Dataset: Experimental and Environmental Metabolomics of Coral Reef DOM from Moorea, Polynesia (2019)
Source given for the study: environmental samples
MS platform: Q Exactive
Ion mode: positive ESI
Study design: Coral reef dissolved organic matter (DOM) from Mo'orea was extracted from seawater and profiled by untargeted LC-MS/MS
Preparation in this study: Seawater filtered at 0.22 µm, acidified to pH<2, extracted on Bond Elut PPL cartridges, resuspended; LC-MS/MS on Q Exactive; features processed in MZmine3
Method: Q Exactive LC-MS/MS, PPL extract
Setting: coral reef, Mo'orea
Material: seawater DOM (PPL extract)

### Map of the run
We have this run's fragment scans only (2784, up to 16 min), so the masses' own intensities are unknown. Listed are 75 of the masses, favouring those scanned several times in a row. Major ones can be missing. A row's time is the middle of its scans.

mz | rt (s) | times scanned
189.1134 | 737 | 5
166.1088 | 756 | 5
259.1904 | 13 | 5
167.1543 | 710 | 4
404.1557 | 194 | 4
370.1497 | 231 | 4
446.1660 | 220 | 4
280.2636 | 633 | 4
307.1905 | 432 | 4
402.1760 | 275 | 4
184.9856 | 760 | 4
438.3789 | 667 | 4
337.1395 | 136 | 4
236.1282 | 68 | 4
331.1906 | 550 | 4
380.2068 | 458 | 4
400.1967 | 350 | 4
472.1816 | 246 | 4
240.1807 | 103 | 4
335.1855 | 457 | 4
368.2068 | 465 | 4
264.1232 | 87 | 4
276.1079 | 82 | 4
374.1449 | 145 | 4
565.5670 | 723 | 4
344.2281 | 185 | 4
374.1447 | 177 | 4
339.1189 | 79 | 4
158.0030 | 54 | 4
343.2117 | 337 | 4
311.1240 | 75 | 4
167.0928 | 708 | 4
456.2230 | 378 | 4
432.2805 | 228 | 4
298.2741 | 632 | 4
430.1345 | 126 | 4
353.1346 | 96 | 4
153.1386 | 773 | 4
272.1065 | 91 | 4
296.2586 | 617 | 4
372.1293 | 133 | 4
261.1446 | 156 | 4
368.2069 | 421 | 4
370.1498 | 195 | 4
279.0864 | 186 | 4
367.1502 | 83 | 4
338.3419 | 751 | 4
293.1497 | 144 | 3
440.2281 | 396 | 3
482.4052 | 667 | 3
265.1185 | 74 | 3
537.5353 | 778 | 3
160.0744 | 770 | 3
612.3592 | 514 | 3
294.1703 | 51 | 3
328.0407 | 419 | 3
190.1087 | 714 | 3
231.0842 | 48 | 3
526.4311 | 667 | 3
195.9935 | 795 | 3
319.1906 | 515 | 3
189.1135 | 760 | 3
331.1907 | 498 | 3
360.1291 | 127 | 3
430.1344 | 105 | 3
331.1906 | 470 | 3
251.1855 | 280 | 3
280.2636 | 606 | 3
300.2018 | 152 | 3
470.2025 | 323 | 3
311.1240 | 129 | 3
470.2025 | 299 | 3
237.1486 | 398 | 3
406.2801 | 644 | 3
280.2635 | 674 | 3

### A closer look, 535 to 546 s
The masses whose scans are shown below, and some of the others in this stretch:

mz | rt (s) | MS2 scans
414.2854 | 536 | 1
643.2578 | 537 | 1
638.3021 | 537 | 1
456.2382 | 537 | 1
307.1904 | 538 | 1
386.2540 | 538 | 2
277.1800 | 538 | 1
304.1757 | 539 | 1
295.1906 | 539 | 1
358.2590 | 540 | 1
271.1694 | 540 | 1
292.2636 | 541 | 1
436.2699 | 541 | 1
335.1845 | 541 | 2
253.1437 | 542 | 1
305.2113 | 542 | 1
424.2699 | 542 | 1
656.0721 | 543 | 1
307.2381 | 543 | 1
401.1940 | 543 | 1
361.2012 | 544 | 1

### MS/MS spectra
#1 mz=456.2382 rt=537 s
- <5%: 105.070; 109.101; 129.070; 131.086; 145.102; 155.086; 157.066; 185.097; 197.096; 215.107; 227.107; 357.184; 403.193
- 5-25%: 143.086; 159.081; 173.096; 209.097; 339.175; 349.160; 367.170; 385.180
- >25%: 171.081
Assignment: Likely formula C26H30O6 ([M+NH4]+, ion C26H34NO6+). Estimated probability 0.90.
Fragment ions: 131.086 C10H11+; 143.086 C11H11+; 145.102 C11H13+; 159.081 C11H11O+; 171.081 C12H11O+; 173.096 C12H13O+; 209.097 C15H13O+; 339.175 C25H23O+; 367.170 C26H23O2+; 385.180 C26H25O3+

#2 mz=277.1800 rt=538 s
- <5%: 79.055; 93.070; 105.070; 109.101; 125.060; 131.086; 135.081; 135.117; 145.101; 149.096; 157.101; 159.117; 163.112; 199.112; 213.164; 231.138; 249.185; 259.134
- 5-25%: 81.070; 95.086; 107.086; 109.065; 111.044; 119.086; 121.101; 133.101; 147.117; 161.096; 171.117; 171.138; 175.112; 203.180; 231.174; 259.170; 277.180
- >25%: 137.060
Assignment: Composition C17H25O3+; not identified further. Estimated probability 1.00.
Fragment ions: 81.070 C6H9+; 93.070 C7H9+; 95.086 C7H11+; 107.086 C8H11+; 109.065 C7H9O+; 111.044 C6H7O2+; 119.086 C9H11+; 121.101 C9H13+; 125.060 C7H9O2+; 133.101 C10H13+; 135.117 C10H15+; 137.060 C8H9O2+; 145.101 C11H13+; 147.117 C11H15+; 149.096 C10H13O+; 157.101 C12H13+; 161.096 C11H13O+; 163.112 C11H15O+; 171.117 C13H15+; 171.138 C10H19O2+; 175.112 C12H15O+; 199.112 C14H15O+; 203.180 C15H23+ (loss of C2H2O3); 213.164 C16H21+ (loss of CH2O2 + H2O); 231.174 C16H23O+ (loss of CH2O2); 249.185 C16H25O2+ (loss of CO); 259.170 C17H23O2+ (loss of H2O); 277.180 C17H25O3+ (precursor)

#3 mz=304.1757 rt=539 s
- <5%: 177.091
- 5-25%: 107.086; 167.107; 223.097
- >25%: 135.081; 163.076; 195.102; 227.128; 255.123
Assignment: Composition C14H26NO6+; not identified further. Estimated probability 1.00.
Fragment ions: 107.086 C8H11+; 135.081 C9H11O+; 163.076 C10H11O2+; 167.107 C10H15O2+; 195.102 C11H15O3+; 223.097 C12H15O4+; 227.128 C12H19O4+ (loss of C2H7NO2); 255.123 C13H19O5+

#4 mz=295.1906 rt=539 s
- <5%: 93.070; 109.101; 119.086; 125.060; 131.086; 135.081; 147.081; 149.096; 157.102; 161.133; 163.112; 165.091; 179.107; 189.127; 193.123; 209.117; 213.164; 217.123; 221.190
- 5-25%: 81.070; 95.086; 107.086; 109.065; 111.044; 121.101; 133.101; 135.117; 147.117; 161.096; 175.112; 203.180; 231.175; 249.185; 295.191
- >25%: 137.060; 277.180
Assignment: Composition C17H27O4+; not identified further. Estimated probability 0.99.
Fragment ions: 81.070 C6H9+; 93.070 C7H9+; 95.086 C7H11+; 107.086 C8H11+; 109.065 C7H9O+; 109.101 C8H13+; 111.044 C6H7O2+; 119.086 C9H11+; 121.101 C9H13+; 125.060 C7H9O2+; 133.101 C10H13+; 135.117 C10H15+; 137.060 C8H9O2+; 147.117 C11H15+; 149.096 C10H13O+; 161.096 C11H13O+; 163.112 C11H15O+; 175.112 C12H15O+; 179.107 C11H15O2+; 203.180 C15H23+ (loss of C2H4O4); 213.164 C16H21+; 231.175 C16H23O+ (loss of CH2O2 + H2O); 249.185 C16H25O2+ (loss of CH2O2); 277.180 C17H25O3+ (loss of H2O); 295.191 C17H27O4+ (precursor)

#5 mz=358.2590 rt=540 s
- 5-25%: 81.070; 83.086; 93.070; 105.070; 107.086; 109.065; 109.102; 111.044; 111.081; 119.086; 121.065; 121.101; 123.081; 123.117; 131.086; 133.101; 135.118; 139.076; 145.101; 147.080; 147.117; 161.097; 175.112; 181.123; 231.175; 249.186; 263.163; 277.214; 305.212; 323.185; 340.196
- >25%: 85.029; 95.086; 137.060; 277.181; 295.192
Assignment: Likely formula C19H32O5 ([M+NH4]+, ion C19H36NO5+). Estimated probability 0.90.
Fragment ions: 81.070 C6H9+; 83.086 C6H11+; 85.029 C4H5O2+; 93.070 C7H9+; 95.086 C7H11+; 105.070 C8H9+; 107.086 C8H11+; 109.065 C7H9O+; 109.102 C8H13+; 111.044 C6H7O2+; 111.081 C7H11O+; 119.086 C9H11+; 121.065 C8H9O+; 121.101 C9H13+; 123.081 C8H11O+; 123.117 C9H15+; 131.086 C10H11+; 133.101 C10H13+; 135.118 C10H15+; 137.060 C8H9O2+; 139.076 C8H11O2+; 145.101 C11H13+; 147.080 C10H11O+; 147.117 C11H15+; 161.097 C11H13O+; 175.112 C12H15O+; 181.123 C11H17O2+; 231.175 C16H23O+; 277.181 C17H25O3+; 295.192 C17H27O4+; 305.212 C19H29O3+ (loss of 2 H2O + NH3)

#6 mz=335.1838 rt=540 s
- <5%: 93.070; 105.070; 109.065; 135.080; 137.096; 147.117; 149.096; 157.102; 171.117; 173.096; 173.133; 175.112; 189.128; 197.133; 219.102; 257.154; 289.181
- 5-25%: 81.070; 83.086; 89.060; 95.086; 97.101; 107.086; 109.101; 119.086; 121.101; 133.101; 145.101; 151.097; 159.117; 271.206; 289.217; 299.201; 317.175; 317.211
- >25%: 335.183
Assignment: Likely formula C17H28O5 ([M+Na]+, ion C17H28NaO5+). Another ion of the same compound would help confirm this. Estimated probability 0.83.
Fragment ions: 81.070 C6H9+; 83.086 C6H11+; 93.070 C7H9+; 95.086 C7H11+; 97.101 C7H13+; 105.070 C8H9+; 107.086 C8H11+; 109.065 C7H9O+; 109.101 C8H13+; 119.086 C9H11+; 121.101 C9H13+; 133.101 C10H13+; 135.080 C9H11O+; 137.096 C9H13O+; 145.101 C11H13+; 147.117 C11H15+; 149.096 C10H13O+; 151.097 C6H15O4+; 157.102 C12H13+; 159.117 C12H15+; 171.117 C13H15+; 173.096 C12H13O+; 173.133 C13H17+; 175.112 C12H15O+; 189.128 C13H17O+; 197.133 C15H17+; 257.154 C17H21O2+; 335.183 C17H28NaO5+ (precursor)

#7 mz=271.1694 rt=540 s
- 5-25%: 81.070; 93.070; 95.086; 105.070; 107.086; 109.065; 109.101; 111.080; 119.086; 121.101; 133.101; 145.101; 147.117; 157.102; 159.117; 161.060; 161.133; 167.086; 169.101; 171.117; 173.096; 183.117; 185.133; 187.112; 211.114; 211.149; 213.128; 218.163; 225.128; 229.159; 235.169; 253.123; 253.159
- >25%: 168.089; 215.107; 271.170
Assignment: Composition C18H23O2+; not identified further. Estimated probability 0.98.
Fragment ions: 81.070 C6H9+; 93.070 C7H9+; 95.086 C7H11+; 105.070 C8H9+; 107.086 C8H11+; 109.065 C7H9O+; 109.101 C8H13+; 111.080 C7H11O+; 119.086 C9H11+; 121.101 C9H13+; 133.101 C10H13+; 145.101 C11H13+; 147.117 C11H15+; 157.102 C12H13+; 159.117 C12H15+; 161.060 C10H9O2+; 161.133 C12H17+; 167.086 C13H11+; 169.101 C13H13+; 171.117 C13H15+; 173.096 C12H13O+ (loss of C6H10O); 183.117 C14H15+ (loss of C4H8O2); 185.133 C14H17+ (loss of C4H6O2); 187.112 C13H15O+ (loss of C5H8O); 211.149 C16H19+ (loss of C2H4O2); 213.128 C15H17O+ (loss of C3H6O); 215.107 C14H15O2+ (loss of C4H8); 225.128 C16H17O+ (loss of C2H6O); 229.159 C16H21O+ (loss of C2H2O); 253.159 C18H21O+ (loss of H2O); 271.170 C18H23O2+ (precursor)

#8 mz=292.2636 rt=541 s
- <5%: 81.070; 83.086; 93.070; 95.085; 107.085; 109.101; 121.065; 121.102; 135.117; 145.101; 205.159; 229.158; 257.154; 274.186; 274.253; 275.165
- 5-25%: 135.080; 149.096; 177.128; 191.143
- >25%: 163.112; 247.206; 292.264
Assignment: Composition C19H34NO+; not identified further. Estimated probability 1.00.
Fragment ions: 135.080 C9H11O+; 149.096 C10H13O+; 163.112 C11H15O+; 177.128 C12H17O+; 191.143 C13H19O+; 247.206 C17H27O+ (loss of C2H7N); 292.264 C19H34NO+ (precursor)

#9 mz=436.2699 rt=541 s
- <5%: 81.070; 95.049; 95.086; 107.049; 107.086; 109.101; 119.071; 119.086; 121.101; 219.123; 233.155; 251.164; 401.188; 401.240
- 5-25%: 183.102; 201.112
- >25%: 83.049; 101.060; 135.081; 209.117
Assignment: Likely formula C24H34O6 ([M+NH4]+, ion C24H38NO6+). Estimated probability 0.99.
Fragment ions: 83.049 C5H7O+; 101.060 C5H9O2+; 135.081 C9H11O+; 183.102 C10H15O3+; 201.112 C10H17O4+; 209.117 C12H17O3+; 219.123 C10H19O5+
Structure candidates for C24H34O6 [M+NH4]+, most likely first: CC(C)OCC(O)COc1ccc(C(C)(C)c2ccc(OCC(O)CO)cc2)cc1 0.47; none of these 0.53

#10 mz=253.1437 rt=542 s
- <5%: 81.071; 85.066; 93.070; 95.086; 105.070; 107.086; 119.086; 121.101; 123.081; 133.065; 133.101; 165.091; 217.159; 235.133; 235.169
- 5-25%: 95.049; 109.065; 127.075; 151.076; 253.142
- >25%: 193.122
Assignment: Likely formula C14H20O4 ([M+H]+, ion C14H21O4+). Estimated probability 0.72.
Fragment ions: 95.049 C6H7O+; 109.065 C7H9O+; 121.101 C9H13+; 127.075 C7H11O2+; 151.076 C9H11O2+; 193.122 C12H17O2+ (loss of C2H4O2); 253.142 C14H21O4+ (precursor)

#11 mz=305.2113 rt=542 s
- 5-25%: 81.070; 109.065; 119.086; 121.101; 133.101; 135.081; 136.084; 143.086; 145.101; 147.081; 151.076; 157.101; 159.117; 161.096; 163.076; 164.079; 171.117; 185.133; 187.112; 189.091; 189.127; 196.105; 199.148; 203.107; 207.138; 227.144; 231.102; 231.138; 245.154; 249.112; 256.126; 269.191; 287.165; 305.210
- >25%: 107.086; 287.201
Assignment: Composition C19H29O3+; not identified further. Estimated probability 1.00.
Fragment ions: 81.070 C6H9+; 107.086 C8H11+; 109.065 C7H9O+; 119.086 C9H11+; 121.101 C9H13+; 133.101 C10H13+; 135.081 C9H11O+; 143.086 C11H11+; 145.101 C11H13+; 147.081 C10H11O+; 151.076 C9H11O2+; 157.101 C12H13+; 159.117 C12H15+; 161.096 C11H13O+; 163.076 C10H11O2+; 171.117 C13H15+; 185.133 C14H17+; 187.112 C13H15O+; 189.091 C12H13O2+; 189.127 C13H17O+; 199.148 C15H19+; 203.107 C13H15O2+; 207.138 C13H19O2+ (loss of C6H10O); 227.144 C16H19O+; 231.138 C15H19O2+ (loss of C4H10O); 245.154 C16H21O2+ (loss of C3H8O); 269.191 C19H25O+ (loss of 2 H2O); 287.201 C19H27O2+ (loss of H2O); 305.210 C19H29O3+ (precursor)

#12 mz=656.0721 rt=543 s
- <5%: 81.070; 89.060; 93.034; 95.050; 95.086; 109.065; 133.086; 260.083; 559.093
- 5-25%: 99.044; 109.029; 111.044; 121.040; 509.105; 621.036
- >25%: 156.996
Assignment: Precursor loses H2O + NH3 to 621.036. By mass alone: 111.044 C6H7O2+, 109.029 C6H5O2+, 99.044 C5H7O2+. No confident formula. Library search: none.

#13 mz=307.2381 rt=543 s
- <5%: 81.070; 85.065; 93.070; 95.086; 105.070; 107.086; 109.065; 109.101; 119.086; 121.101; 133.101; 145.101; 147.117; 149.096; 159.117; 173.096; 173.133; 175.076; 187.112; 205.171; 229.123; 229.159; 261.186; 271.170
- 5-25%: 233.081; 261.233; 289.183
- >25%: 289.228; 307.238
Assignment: Likely formula C18H30N2O2 ([M+H]+, ion C18H31N2O2+). Estimated probability 0.72.
Fragment ions: 261.233 C17H29N2+ (loss of CH2O2); 289.228 C18H29N2O+ (loss of H2O); 307.238 C18H31N2O2+ (precursor)

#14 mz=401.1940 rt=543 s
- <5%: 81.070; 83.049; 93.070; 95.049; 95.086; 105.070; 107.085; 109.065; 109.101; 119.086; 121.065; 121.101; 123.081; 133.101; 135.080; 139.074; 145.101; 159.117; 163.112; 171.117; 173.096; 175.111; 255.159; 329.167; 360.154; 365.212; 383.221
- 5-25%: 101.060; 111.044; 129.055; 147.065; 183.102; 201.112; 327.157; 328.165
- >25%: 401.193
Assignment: Likely formula C21H30O6 ([M+Na]+, ion C21H30NaO6+). Estimated probability 0.77.
Fragment ions: 81.070 C6H9+; 83.049 C5H7O+; 93.070 C7H9+; 95.049 C6H7O+; 95.086 C7H11+; 101.060 C5H9O2+; 105.070 C8H9+; 107.085 C8H11+; 109.065 C7H9O+; 109.101 C8H13+; 111.044 C6H7O2+; 119.086 C9H11+; 121.065 C8H9O+; 121.101 C9H13+; 123.081 C8H11O+; 129.055 C6H9O3+; 133.101 C10H13+; 135.080 C9H11O+; 139.074 C6H12NaO2+; 145.101 C11H13+; 147.065 C6H11O4+; 159.117 C12H15+; 163.112 C11H15O+; 171.117 C13H15+; 173.096 C12H13O+; 175.111 C12H15O+; 183.102 C10H15O3+; 201.112 C10H17O4+; 255.159 C14H23O4+; 327.157 C18H24NaO4+ (loss of C3H6O2); 328.165 C18H25NaO4+•; 401.193 C21H30NaO6+ (precursor)

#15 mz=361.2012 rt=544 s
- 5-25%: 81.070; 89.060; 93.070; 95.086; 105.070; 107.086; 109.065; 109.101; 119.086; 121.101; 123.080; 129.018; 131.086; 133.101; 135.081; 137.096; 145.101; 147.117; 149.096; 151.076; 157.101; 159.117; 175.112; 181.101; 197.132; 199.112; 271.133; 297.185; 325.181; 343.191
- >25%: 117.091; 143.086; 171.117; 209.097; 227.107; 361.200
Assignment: Composition C21H29O5+; not identified further. Estimated probability 1.00.
Fragment ions: 81.070 C6H9+; 93.070 C7H9+; 95.086 C7H11+; 105.070 C8H9+; 107.086 C8H11+; 109.065 C7H9O+; 109.101 C8H13+; 117.091 C6H13O2+; 119.086 C9H11+; 121.101 C9H13+; 123.080 C8H11O+; 129.018 C5H5O4+; 131.086 C10H11+; 133.101 C10H13+; 135.081 C9H11O+; 137.096 C9H13O+; 143.086 C11H11+; 145.101 C11H13+; 147.117 C11H15+; 149.096 C10H13O+; 151.076 C9H11O2+; 157.101 C12H13+; 159.117 C12H15+; 171.117 C13H15+; 175.112 C12H15O+; 181.101 C14H13+; 197.132 C15H17+; 199.112 C14H15O+; 227.107 C15H15O2+; 271.133 C17H19O3+ (loss of C4H10O2); 297.185 C20H25O2+ (loss of CH2O2 + H2O); 325.181 C21H25O3+ (loss of 2 H2O); 343.191 C21H27O4+ (loss of H2O); 361.200 C21H29O5+ (precursor)

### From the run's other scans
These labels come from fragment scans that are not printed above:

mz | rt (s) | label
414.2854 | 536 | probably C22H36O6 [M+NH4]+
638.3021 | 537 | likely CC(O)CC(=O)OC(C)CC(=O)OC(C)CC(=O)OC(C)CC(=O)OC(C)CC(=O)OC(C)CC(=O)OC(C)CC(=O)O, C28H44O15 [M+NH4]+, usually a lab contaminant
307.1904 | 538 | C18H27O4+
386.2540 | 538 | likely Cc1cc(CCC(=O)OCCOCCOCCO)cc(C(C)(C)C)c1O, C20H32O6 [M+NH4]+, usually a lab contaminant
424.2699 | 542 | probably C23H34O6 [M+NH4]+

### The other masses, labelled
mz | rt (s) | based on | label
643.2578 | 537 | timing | probably [M+Na]+ of the molecule that gives 638.3021 (C28H44O15), usually a lab contaminant
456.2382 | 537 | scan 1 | probably C26H30O6 [M+NH4]+
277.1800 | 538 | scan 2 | C17H25O3+
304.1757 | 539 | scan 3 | C14H26NO6+
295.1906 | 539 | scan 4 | C17H27O4+
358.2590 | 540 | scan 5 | probably C19H32O5 [M+NH4]+
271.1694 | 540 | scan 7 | C18H23O2+
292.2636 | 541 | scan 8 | C19H34NO+
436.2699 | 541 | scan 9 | probably C24H34O6 [M+NH4]+
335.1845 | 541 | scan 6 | probably C17H28O5 [M+Na]+
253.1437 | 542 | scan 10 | probably C14H20O4 [M+H]+
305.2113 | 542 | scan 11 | C19H29O3+
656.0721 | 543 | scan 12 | unknown
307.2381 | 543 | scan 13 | probably C18H30N2O2 [M+H]+
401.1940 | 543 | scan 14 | probably C21H30O6 [M+Na]+
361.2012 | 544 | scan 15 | C21H29O5+

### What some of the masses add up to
- At 537 s, 2 masses probably come from one molecule, likely CC(O)CC(=O)OC(C)CC(=O)OC(C)CC(=O)OC(C)CC(=O)OC(C)CC(=O)OC(C)CC(=O)OC(C)CC(=O)O (C28H44O15), usually a lab contaminant: 638.3021 [M+NH4]+ and 643.2578 [M+Na]+.